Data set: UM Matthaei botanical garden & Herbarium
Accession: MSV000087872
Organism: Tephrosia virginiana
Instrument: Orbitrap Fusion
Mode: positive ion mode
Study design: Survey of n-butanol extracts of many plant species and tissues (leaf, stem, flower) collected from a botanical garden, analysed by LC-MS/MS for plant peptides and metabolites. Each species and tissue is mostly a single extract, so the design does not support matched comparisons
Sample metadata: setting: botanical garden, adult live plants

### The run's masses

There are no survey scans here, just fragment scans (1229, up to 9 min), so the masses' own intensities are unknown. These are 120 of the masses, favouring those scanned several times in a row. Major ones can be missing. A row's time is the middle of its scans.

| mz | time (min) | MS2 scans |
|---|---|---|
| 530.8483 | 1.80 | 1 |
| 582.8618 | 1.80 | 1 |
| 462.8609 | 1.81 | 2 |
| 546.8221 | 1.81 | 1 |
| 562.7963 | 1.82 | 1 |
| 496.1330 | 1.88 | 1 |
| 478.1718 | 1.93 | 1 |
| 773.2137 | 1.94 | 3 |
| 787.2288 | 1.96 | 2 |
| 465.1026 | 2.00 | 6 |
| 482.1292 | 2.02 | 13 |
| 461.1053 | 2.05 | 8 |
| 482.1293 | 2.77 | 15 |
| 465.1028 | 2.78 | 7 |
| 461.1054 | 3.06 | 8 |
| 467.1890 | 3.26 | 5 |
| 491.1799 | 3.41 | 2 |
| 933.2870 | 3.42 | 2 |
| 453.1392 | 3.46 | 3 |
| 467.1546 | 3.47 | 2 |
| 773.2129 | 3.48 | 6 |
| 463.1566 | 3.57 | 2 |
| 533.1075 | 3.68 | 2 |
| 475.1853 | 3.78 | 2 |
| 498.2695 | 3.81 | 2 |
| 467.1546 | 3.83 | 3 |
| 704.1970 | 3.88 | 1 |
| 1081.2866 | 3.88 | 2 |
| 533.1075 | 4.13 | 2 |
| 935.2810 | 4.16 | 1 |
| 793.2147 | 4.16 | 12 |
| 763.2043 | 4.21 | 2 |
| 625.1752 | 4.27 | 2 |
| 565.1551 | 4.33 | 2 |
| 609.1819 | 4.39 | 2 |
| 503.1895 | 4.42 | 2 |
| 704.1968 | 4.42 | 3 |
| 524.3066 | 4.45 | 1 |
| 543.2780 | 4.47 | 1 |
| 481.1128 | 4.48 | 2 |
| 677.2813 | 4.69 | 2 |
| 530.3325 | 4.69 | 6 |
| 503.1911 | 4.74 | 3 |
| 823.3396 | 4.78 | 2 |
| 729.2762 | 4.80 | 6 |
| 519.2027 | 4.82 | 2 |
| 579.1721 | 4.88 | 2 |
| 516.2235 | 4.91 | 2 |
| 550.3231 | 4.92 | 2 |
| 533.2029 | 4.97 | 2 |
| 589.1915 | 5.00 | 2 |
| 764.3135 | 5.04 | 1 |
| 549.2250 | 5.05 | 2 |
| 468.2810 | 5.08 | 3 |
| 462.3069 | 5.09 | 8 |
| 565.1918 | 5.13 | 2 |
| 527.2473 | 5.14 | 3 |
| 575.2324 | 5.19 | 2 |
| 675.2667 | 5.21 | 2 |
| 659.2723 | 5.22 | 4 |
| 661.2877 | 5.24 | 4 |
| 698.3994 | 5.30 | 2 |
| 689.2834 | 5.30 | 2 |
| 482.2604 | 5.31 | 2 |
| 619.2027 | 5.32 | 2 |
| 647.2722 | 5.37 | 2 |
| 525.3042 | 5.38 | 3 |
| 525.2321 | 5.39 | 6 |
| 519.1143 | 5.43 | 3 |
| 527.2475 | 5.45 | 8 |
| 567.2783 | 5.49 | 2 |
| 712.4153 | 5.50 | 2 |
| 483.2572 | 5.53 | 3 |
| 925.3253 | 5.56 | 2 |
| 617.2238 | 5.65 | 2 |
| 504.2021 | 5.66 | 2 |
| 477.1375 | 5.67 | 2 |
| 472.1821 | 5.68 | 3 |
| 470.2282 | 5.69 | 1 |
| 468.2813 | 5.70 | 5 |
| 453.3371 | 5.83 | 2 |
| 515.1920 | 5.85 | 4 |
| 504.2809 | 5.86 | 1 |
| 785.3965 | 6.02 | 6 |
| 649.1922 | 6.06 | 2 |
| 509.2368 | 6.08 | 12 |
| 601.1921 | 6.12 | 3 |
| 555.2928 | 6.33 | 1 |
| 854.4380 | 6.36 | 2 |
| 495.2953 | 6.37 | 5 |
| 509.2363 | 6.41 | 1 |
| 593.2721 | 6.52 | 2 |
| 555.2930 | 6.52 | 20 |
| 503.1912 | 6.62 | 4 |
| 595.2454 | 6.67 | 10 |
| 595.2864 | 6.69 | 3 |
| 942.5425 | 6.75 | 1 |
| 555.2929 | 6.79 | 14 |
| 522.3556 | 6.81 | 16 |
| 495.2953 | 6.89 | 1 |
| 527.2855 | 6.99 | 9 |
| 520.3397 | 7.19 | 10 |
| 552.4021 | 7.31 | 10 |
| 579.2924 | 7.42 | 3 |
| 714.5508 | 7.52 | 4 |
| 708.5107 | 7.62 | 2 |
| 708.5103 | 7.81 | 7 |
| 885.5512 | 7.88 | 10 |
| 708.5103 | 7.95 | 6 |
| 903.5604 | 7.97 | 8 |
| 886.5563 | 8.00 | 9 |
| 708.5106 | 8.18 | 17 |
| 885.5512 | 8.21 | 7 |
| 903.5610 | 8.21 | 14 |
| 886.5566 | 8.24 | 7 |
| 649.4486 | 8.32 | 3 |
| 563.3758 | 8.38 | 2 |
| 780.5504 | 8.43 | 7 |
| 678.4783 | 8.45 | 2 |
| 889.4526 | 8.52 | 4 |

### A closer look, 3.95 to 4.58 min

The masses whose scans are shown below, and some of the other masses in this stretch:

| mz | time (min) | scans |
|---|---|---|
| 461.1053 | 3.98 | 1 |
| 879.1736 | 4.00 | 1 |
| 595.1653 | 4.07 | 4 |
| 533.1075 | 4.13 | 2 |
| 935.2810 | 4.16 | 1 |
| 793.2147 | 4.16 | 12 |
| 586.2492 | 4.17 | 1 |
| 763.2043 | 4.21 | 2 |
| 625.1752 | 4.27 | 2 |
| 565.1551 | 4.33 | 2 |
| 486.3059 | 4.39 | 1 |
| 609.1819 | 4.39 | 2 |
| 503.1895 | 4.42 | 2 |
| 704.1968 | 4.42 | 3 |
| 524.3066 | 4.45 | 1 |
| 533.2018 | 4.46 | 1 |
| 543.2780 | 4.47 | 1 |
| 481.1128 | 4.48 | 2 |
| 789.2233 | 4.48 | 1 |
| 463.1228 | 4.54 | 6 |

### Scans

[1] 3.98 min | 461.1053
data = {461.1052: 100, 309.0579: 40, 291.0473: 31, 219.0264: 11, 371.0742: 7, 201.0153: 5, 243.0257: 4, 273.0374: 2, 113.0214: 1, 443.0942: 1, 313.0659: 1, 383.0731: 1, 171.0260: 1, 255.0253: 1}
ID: Likely formula C20H22O11 ([M+Na]+, ion C20H22NaO11+).
Peak formulas, by exact mass: 219.0264 C9H8NaO5+; 273.0374 C12H10NaO6+; 291.0473 C12H12NaO7+; 309.0579 C12H14NaO8+; 371.0742 C17H16NaO8+; 461.1052 precursor

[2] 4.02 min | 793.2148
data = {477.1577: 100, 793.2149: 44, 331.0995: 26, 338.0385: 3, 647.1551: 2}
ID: [M+Na]+ of C34H42O20: Typhaneoside, COc1cc(-c2oc3cc(O)cc(O)c3c(=O)c2OC2OC(COC3OC(C)C(O)C(O)C3O)C(O)C(O)C2OC2OC(C)C(O)C(O)C2O)ccc1O, or an isomer much like it. Likely class: Flavonoids.
Peak formulas, by exact mass: 331.0995 C12H20NaO9+; 793.2149 precursor

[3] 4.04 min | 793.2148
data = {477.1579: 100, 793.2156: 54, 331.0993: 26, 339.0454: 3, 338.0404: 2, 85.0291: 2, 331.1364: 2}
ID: [M+Na]+ of C34H42O20: Typhaneoside, COc1cc(-c2oc3cc(O)cc(O)c3c(=O)c2OC2OC(COC3OC(C)C(O)C(O)C3O)C(O)C(O)C2OC2OC(C)C(O)C(O)C2O)ccc1O, or an isomer much like it. Likely class: Flavonoids.

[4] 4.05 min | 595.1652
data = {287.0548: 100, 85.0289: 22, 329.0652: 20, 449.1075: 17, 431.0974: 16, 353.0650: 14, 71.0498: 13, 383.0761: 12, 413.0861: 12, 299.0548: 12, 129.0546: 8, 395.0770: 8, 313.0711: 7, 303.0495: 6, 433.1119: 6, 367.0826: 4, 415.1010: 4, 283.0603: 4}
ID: Composition C27H31O15+; not identified further. Likely class: Flavonoids.
Peak formulas, by exact mass: 71.0498 C4H7O+; 85.0289 C4H5O2+; 129.0546 C6H9O3+; 283.0603 C16H11O5+; 287.0548 C15H11O6+; 299.0548 C16H11O6+; 303.0495 C15H11O7+; 313.0711 C17H13O6+; 329.0652 C17H13O7+; 353.0650 C19H13O7+; 367.0826 C20H15O7+; 383.0761 C20H15O8+; 413.0861 C21H17O9+; 431.0974 C21H19O10+; 449.1075 C21H21O11+

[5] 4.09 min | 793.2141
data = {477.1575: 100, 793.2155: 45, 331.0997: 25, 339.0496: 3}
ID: [M+Na]+ of C34H42O20: Typhaneoside, COc1cc(-c2oc3cc(O)cc(O)c3c(=O)c2OC2OC(COC3OC(C)C(O)C(O)C3O)C(O)C(O)C2OC2OC(C)C(O)C(O)C2O)ccc1O, or an isomer much like it. Likely class: Flavonoids.
Peak formulas, by exact mass: 331.0997 C12H20NaO9+; 793.2155 precursor

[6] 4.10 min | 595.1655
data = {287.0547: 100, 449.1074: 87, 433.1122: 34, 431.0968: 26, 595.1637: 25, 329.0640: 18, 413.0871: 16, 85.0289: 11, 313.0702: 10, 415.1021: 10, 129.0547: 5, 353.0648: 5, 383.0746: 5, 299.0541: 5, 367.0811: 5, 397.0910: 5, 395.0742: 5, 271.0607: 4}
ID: Composition C27H31O15+; not identified further. Likely class: Flavonoids.
Peak formulas, by exact mass: 85.0289 C4H5O2+; 129.0547 C6H9O3+; 287.0547 C15H11O6+; 313.0702 C17H13O6+; 367.0811 C20H15O7+; 397.0910 C21H17O8+; 413.0871 C21H17O9+; 415.1021 C21H19O9+; 431.0968 C21H19O10+; 433.1122 C21H21O10+; 449.1074 C21H21O11+; 595.1637 precursor

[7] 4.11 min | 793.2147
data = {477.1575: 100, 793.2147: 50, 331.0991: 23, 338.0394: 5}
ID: [M+Na]+ of C34H42O20: Typhaneoside, COc1cc(-c2oc3cc(O)cc(O)c3c(=O)c2OC2OC(COC3OC(C)C(O)C(O)C3O)C(O)C(O)C2OC2OC(C)C(O)C(O)C2O)ccc1O, or an isomer much like it. Likely class: Flavonoids.
Peak formulas, by exact mass: 331.0991 C21H15O4+; 793.2147 precursor

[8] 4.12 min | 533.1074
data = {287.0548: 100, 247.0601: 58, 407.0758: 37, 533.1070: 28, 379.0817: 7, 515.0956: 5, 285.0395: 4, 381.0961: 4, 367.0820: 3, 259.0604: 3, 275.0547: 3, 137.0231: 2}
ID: Likely formula C28H20O11 ([M+H]+, ion C28H21O11+).
Peak formulas, by exact mass: 247.0601 C13H11O5+; 285.0395 C15H9O6+; 287.0548 C15H11O6+; 379.0817 C21H15O7+; 407.0758 C22H15O8+; 533.1070 precursor

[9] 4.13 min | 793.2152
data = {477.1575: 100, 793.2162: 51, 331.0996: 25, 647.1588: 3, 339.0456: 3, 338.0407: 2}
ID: [M+Na]+ of C34H42O20: Typhaneoside, COc1cc(-c2oc3cc(O)cc(O)c3c(=O)c2OC2OC(COC3OC(C)C(O)C(O)C3O)C(O)C(O)C2OC2OC(C)C(O)C(O)C2O)ccc1O, or an isomer much like it. Likely class: Flavonoids.
Peak formulas, by exact mass: 331.0996 C12H20NaO9+; 793.2162 precursor

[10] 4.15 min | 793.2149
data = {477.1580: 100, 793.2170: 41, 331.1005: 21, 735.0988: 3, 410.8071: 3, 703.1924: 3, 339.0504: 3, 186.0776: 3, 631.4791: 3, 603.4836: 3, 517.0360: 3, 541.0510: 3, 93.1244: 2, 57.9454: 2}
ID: [M+Na]+ of C34H42O20: Typhaneoside, COc1cc(-c2oc3cc(O)cc(O)c3c(=O)c2OC2OC(COC3OC(C)C(O)C(O)C3O)C(O)C(O)C2OC2OC(C)C(O)C(O)C2O)ccc1O, or an isomer much like it. Likely class: Flavonoids.
Peak formulas, by exact mass: 331.1005 C12H20NaO9+; 793.2170 precursor

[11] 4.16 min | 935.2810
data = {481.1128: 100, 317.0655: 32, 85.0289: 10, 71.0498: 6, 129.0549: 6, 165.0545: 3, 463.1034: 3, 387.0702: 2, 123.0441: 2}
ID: Best ion formula, uncertain: C43H51O23+.
Peak formulas, by exact mass: 71.0498 C4H7O+; 85.0289 C4H5O2+; 129.0549 C6H9O3+; 317.0655 C16H13O7+; 481.1128 C25H21O10+

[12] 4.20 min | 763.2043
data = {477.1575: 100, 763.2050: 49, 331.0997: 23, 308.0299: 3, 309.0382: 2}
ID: [M+Na]+ of C33H40O19: Clitorin, CC1OC(OCC2OC(Oc3c(-c4ccc(O)cc4)oc4cc(O)cc(O)c4c3=O)C(OC3OC(C)C(O)C(O)C3O)C(O)C2O)C(O)C(O)C1O, or an isomer much like it. Likely class: Flavonoids.
Candidates for C33H40O19 [M+Na]+, with the chance of each: 0.22 Clitorin, CC1OC(OCC2OC(Oc3c(-c4ccc(O)cc4)oc4cc(O)cc(O)c4c3=O)C(OC3OC(C)C(O)C(O)C3O)C(O)C2O)C(O)C(O)C1O; 0.09 CC1OC(OCC2OC(Oc3c(-c4ccc(O)cc4)oc4cc(O)cc(O)c4c3=O)C(O)C(OC3OC(C)C(O)C(O)C3O)C2O)C(O)C(O)C1O; 0.69 not listed
Peak formulas, by exact mass: 331.0997 C12H20NaO9+; 763.2050 precursor

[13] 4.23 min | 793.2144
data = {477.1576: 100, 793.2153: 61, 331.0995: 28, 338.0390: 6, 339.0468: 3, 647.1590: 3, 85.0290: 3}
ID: [M+Na]+ of C34H42O20: Typhaneoside, COc1cc(-c2oc3cc(O)cc(O)c3c(=O)c2OC2OC(COC3OC(C)C(O)C(O)C3O)C(O)C(O)C2OC2OC(C)C(O)C(O)C2O)ccc1O, or an isomer much like it. Likely class: Flavonoids.
Peak formulas, by exact mass: 331.0995 C12H20NaO9+; 793.2153 precursor

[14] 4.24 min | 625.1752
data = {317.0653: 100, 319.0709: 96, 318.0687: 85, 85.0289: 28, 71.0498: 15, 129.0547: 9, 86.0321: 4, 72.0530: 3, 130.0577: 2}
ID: Composition C28H33O16+; not identified further. Likely class: Flavonoids.
Peak formulas, by exact mass: 71.0498 C4H7O+; 85.0289 C4H5O2+; 129.0547 C6H9O3+; 317.0653 C16H13O7+

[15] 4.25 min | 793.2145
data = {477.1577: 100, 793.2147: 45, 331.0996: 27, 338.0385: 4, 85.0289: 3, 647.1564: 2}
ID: [M+Na]+ of C34H42O20: Typhaneoside, COc1cc(-c2oc3cc(O)cc(O)c3c(=O)c2OC2OC(COC3OC(C)C(O)C(O)C3O)C(O)C(O)C2OC2OC(C)C(O)C(O)C2O)ccc1O, or an isomer much like it. Likely class: Flavonoids.
Peak formulas, by exact mass: 331.0996 C12H20NaO9+; 793.2147 precursor

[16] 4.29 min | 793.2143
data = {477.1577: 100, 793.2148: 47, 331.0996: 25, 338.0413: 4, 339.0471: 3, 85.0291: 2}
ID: [M+Na]+ of C34H42O20: Typhaneoside, COc1cc(-c2oc3cc(O)cc(O)c3c(=O)c2OC2OC(COC3OC(C)C(O)C(O)C3O)C(O)C(O)C2OC2OC(C)C(O)C(O)C2O)ccc1O, or an isomer much like it. Likely class: Flavonoids.
Peak formulas, by exact mass: 331.0996 C12H20NaO9+; 793.2148 precursor

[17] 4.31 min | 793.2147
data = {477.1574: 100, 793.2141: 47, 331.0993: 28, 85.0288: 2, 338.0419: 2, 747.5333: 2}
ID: [M+Na]+ of C34H42O20: Typhaneoside, COc1cc(-c2oc3cc(O)cc(O)c3c(=O)c2OC2OC(COC3OC(C)C(O)C(O)C3O)C(O)C(O)C2OC2OC(C)C(O)C(O)C2O)ccc1O, or an isomer much like it. Likely class: Flavonoids.

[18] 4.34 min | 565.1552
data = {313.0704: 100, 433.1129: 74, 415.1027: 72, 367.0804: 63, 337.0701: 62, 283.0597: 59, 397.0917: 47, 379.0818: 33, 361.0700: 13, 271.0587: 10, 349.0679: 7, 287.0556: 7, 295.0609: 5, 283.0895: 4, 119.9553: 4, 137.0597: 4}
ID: Likely formula C26H28O14 ([M+H]+, ion C26H29O14+).
Candidates for C26H28O14 [M+H]+, with the chance of each: 0.34 O=c1cc(-c2ccc(O)cc2)oc2c(C3OC(CO)C(O)C(O)C3OC3OCC(O)C(O)C3O)c(O)cc(O)c12; 0.13 Isovitexin 2''-O-arabinoside, O=c1cc(-c2ccc(O)cc2)oc2cc(O)c(C3OC(CO)C(O)C(O)C3OC3OCC(O)C(O)C3O)c(O)c12; 0.53 not listed
Peak formulas, by exact mass: 283.0597 C16H11O5+; 287.0556 C15H11O6+; 295.0609 C17H11O5+; 313.0704 C17H13O6+; 337.0701 C19H13O6+; 397.0917 C21H17O8+; 415.1027 C21H19O9+; 433.1129 C21H21O10+

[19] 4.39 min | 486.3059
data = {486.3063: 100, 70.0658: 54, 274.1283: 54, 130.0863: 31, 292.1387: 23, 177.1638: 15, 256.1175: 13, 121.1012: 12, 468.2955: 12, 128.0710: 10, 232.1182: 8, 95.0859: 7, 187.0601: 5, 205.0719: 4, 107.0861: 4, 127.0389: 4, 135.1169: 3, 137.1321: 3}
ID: Best ion formula, uncertain: C25H44NO8+.
Peak formulas, by exact mass: 70.0658 C4H8N+; 95.0859 C7H11+; 107.0861 C8H11+; 121.1012 C9H13+; 127.0389 C6H7O3+; 128.0710 C6H10NO2+; 130.0863 C6H12NO2+; 135.1169 C10H15+; 137.1321 C10H17+; 177.1638 C13H21+; 187.0601 C8H11O5+; 205.0719 C8H13O6+; 232.1182 C10H18NO5+; 256.1175 C12H18NO5+; 274.1283 C12H20NO6+; 292.1387 C12H22NO7+; 468.2955 C25H42NO7+; 486.3063 precursor

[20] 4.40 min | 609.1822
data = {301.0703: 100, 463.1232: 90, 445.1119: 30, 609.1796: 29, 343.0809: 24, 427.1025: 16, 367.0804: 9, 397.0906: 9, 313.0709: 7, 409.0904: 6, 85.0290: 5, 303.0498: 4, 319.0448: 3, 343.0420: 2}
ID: Likely formula C28H32O15 ([M+H]+, ion C28H33O15+).
Peak formulas, by exact mass: 85.0290 C4H5O2+; 301.0703 C16H13O6+; 303.0498 C15H11O7+; 313.0709 C17H13O6+; 343.0809 C18H15O7+; 427.1025 C22H19O9+; 463.1232 C22H23O11+; 609.1796 precursor

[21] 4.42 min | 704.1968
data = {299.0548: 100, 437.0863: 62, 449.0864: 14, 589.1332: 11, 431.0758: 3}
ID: Candidate ion formulas, none certain: C36H34NO14+ 0.50. Under C36H34NO14+: peaks explained: 589.1332 C31H25O12+, 449.0864 C24H17O9+, 437.0863 C23H17O9+, 299.0548 C16H11O6+.

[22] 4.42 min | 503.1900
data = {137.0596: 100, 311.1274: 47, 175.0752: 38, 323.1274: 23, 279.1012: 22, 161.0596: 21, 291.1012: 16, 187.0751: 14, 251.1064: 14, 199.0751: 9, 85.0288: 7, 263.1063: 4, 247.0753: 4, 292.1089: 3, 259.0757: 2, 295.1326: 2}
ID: Composition C26H31O10+; not identified further.
Peak formulas, by exact mass: 85.0288 C4H5O2+; 137.0596 C8H9O2+; 161.0596 C10H9O2+; 175.0752 C11H11O2+; 187.0751 C12H11O2+; 199.0751 C13H11O2+; 251.1064 C17H15O2+; 263.1063 C18H15O2+; 279.1012 C18H15O3+; 291.1012 C19H15O3+; 311.1274 C19H19O4+; 323.1274 C20H19O4+

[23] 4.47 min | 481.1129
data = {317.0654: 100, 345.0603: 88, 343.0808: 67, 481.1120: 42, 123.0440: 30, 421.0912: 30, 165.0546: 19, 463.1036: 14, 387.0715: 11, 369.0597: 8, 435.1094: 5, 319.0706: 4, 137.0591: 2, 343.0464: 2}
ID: Composition C25H21O10+; not identified further. Likely class: Diarylheptanoids.
Peak formulas, by exact mass: 123.0440 C7H7O2+; 165.0546 C9H9O3+; 317.0654 C16H13O7+; 343.0808 C18H15O7+; 345.0603 C17H13O8+; 369.0597 C19H13O8+; 387.0715 C19H15O9+; 421.0912 C23H17O8+; 435.1094 C24H19O8+; 463.1036 C25H19O9+; 481.1120 precursor

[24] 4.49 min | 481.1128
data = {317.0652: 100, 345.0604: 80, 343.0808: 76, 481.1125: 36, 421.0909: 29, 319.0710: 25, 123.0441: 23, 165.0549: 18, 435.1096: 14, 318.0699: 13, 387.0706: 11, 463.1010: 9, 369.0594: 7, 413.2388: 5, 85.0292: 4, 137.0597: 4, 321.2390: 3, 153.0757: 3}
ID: Likely formula C25H20O10 ([M+H]+, ion C25H21O10+). Likely class: Diarylheptanoids.
Peak formulas, by exact mass: 85.0292 C4H5O2+; 123.0441 C7H7O2+; 165.0549 C9H9O3+; 317.0652 C16H13O7+; 343.0808 C18H15O7+; 345.0604 C17H13O8+; 387.0706 C19H15O9+; 421.0909 C23H17O8+; 435.1096 C24H19O8+; 481.1125 precursor

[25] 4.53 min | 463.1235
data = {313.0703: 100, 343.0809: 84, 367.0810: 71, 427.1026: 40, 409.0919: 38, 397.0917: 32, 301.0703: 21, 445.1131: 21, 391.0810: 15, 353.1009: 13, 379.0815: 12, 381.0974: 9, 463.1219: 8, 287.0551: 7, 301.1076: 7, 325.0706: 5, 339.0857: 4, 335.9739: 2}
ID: Composition C22H23O11+; not identified further. Likely class: Flavonoids.
Peak formulas, by exact mass: 287.0551 C15H11O6+; 301.0703 C16H13O6+; 301.1076 C17H17O5+; 313.0703 C17H13O6+; 325.0706 C18H13O6+; 339.0857 C19H15O6+; 343.0809 C18H15O7+; 367.0810 C20H15O7+; 379.0815 C21H15O7+; 381.0974 C21H17O7+; 391.0810 C22H15O7+; 397.0917 C21H17O8+; 409.0919 C22H17O8+; 427.1026 C22H19O9+; 445.1131 C22H21O10+; 463.1219 precursor

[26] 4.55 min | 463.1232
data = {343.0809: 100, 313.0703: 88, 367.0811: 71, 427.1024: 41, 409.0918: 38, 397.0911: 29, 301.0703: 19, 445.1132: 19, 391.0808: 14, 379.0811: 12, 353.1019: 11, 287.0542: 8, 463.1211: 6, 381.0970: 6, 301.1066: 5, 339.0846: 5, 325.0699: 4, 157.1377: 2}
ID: Composition C22H23O11+; not identified further. Likely class: Flavonoids.
Peak formulas, by exact mass: 301.0703 C16H13O6+; 301.1066 C17H17O5+; 313.0703 C17H13O6+; 343.0809 C18H15O7+; 353.1019 C20H17O6+; 367.0811 C20H15O7+; 379.0811 C21H15O7+; 381.0970 C21H17O7+; 391.0808 C22H15O7+; 397.0911 C21H17O8+; 409.0918 C22H17O8+; 427.1024 C22H19O9+; 445.1132 C22H21O10+; 463.1211 precursor

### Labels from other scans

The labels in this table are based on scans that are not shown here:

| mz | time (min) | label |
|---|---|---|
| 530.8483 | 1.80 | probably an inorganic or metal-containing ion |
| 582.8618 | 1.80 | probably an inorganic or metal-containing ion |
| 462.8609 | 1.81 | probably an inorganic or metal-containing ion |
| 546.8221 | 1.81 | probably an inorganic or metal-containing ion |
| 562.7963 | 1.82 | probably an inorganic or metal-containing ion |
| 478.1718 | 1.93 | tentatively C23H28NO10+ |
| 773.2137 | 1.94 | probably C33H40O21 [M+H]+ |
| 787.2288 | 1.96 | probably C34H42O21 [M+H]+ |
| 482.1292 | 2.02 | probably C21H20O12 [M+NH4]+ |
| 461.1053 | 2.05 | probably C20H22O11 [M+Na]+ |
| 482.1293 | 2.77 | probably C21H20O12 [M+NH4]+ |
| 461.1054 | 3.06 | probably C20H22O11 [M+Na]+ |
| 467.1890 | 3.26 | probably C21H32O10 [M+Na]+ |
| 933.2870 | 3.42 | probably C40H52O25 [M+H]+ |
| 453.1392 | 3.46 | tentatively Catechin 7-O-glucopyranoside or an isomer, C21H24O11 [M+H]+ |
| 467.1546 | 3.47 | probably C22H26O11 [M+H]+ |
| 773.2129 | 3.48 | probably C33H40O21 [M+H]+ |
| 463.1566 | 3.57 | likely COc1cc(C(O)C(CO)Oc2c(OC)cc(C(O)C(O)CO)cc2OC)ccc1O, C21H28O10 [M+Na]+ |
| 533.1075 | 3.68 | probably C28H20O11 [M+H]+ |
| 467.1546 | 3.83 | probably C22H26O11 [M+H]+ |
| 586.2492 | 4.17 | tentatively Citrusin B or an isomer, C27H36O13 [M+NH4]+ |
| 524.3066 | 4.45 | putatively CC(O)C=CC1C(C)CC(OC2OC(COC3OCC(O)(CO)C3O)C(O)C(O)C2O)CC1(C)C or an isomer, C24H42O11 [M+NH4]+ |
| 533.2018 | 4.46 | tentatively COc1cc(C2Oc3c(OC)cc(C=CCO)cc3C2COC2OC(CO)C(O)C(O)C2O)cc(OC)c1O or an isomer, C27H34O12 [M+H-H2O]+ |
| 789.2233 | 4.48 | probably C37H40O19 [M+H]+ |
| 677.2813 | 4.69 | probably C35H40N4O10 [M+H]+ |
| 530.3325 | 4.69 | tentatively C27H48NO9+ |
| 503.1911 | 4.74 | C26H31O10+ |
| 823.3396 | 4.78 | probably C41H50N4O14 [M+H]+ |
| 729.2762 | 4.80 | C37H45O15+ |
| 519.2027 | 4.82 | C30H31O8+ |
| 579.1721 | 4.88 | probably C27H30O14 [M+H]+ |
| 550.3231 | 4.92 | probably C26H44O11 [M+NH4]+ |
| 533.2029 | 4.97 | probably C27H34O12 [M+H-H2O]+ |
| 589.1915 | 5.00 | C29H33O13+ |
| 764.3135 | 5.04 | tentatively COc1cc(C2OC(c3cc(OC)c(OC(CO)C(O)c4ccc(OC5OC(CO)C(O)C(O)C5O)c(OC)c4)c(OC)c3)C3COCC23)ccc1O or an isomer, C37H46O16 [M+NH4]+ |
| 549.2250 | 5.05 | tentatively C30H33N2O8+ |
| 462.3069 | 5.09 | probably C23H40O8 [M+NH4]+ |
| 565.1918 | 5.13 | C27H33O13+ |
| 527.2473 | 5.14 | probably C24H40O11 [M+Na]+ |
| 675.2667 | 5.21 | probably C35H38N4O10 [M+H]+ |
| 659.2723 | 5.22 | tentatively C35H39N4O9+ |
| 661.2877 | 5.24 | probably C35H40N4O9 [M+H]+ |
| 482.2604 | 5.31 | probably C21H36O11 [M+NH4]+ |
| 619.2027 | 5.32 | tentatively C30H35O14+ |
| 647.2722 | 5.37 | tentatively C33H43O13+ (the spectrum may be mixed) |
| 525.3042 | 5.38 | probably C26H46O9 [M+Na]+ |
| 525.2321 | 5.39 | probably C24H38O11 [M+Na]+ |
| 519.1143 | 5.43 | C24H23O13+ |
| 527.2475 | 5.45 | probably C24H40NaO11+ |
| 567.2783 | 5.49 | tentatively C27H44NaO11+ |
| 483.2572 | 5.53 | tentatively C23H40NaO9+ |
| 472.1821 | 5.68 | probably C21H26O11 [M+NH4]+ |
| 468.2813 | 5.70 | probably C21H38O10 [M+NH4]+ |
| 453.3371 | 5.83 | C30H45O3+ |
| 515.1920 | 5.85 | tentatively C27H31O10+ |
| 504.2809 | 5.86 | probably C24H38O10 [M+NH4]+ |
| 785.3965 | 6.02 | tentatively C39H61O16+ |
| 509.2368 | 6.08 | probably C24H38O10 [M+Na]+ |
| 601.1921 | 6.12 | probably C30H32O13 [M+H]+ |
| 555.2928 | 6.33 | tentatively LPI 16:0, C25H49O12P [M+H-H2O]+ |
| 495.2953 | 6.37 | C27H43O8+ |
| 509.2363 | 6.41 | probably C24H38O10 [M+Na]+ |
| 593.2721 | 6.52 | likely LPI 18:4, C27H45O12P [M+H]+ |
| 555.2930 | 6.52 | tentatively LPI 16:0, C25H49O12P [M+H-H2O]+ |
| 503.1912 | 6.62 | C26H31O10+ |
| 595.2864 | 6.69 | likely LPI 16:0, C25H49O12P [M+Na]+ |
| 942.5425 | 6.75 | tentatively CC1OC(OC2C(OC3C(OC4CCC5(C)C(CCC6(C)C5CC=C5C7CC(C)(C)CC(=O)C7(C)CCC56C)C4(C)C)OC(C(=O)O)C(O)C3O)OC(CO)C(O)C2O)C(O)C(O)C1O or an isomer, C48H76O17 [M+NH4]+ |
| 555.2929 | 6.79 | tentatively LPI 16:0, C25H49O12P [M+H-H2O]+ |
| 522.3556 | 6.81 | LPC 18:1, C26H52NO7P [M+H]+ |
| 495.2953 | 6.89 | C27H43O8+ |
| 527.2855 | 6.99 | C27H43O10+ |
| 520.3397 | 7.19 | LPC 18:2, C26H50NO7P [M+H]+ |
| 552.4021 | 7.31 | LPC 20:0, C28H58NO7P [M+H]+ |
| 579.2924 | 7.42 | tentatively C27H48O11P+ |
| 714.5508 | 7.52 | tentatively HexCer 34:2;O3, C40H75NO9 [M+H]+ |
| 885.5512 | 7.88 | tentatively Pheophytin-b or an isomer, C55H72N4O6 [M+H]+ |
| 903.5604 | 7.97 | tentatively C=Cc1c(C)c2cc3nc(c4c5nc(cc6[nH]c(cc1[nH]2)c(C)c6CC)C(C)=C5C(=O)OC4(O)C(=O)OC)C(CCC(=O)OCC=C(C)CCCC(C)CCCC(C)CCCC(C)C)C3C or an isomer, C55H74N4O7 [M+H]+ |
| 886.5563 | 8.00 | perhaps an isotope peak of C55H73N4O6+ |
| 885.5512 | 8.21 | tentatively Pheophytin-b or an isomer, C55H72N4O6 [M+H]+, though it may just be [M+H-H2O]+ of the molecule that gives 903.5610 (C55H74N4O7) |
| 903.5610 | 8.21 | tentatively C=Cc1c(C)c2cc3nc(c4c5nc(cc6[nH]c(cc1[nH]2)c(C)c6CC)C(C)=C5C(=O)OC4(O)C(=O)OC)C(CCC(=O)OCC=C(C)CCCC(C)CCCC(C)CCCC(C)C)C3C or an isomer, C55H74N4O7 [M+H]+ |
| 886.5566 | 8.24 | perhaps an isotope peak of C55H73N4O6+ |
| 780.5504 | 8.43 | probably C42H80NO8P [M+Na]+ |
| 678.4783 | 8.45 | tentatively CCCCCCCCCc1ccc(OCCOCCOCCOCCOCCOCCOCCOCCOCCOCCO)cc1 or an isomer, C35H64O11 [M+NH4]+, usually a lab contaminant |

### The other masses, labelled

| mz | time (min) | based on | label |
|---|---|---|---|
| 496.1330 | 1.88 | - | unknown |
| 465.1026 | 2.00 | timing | probably [M+H]+ of the molecule that gives 482.1292 (C21H20O12) |
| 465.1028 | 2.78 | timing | probably [M+H]+ of the molecule that gives 482.1293 (C21H20O12) |
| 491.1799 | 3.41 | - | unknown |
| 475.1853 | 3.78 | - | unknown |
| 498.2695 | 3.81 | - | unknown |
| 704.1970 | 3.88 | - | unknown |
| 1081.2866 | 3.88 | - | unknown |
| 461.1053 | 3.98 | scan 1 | probably C20H22O11 [M+Na]+ |
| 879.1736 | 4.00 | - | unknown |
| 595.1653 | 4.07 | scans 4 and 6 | C27H31O15+ |
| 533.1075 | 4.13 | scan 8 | probably C28H20O11 [M+H]+ |
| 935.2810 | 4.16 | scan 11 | tentatively C43H51O23+ |
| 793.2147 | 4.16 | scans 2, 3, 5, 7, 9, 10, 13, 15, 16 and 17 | Typhaneoside or an isomer, C34H42O20 [M+Na]+ |
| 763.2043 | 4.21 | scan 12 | Clitorin or an isomer, C33H40O19 [M+Na]+ |
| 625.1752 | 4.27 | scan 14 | C28H33O16+ |
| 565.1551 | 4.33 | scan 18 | probably C26H28O14 [M+H]+ |
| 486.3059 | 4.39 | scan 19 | tentatively C25H44NO8+ |
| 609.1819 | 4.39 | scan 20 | probably C28H32O15 [M+H]+ |
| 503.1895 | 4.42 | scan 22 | C26H31O10+ |
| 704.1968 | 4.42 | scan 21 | unknown |
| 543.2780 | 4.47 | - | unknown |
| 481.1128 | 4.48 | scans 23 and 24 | probably C25H20O10 [M+H]+ |
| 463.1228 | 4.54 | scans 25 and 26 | C22H23O11+ |
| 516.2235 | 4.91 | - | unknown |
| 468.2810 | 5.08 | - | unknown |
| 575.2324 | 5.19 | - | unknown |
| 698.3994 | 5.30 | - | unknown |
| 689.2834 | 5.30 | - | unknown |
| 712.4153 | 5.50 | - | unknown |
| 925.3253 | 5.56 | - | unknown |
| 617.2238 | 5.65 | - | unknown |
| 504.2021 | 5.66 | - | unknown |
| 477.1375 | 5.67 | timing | probably [M+Na]+ of the molecule that gives 472.1821 (C21H26O11) |
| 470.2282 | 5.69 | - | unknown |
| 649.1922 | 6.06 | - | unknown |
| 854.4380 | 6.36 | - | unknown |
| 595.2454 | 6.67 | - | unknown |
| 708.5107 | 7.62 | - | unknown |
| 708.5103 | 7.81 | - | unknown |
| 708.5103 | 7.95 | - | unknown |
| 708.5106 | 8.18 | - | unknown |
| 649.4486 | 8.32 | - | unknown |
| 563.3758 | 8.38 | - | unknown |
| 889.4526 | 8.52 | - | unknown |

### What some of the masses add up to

- At 2.02 min, 2 masses probably come from one molecule, C21H20O12: 482.1292 [M+NH4]+ and 465.1026 [M+H]+.
- At 2.77 min, 2 masses probably come from one molecule, C21H20O12: 482.1293 [M+NH4]+ and 465.1028 [M+H]+.
- At 5.68 min, 2 masses probably come from one molecule, C21H26O11: 472.1821 [M+NH4]+ and 477.1375 [M+Na]+.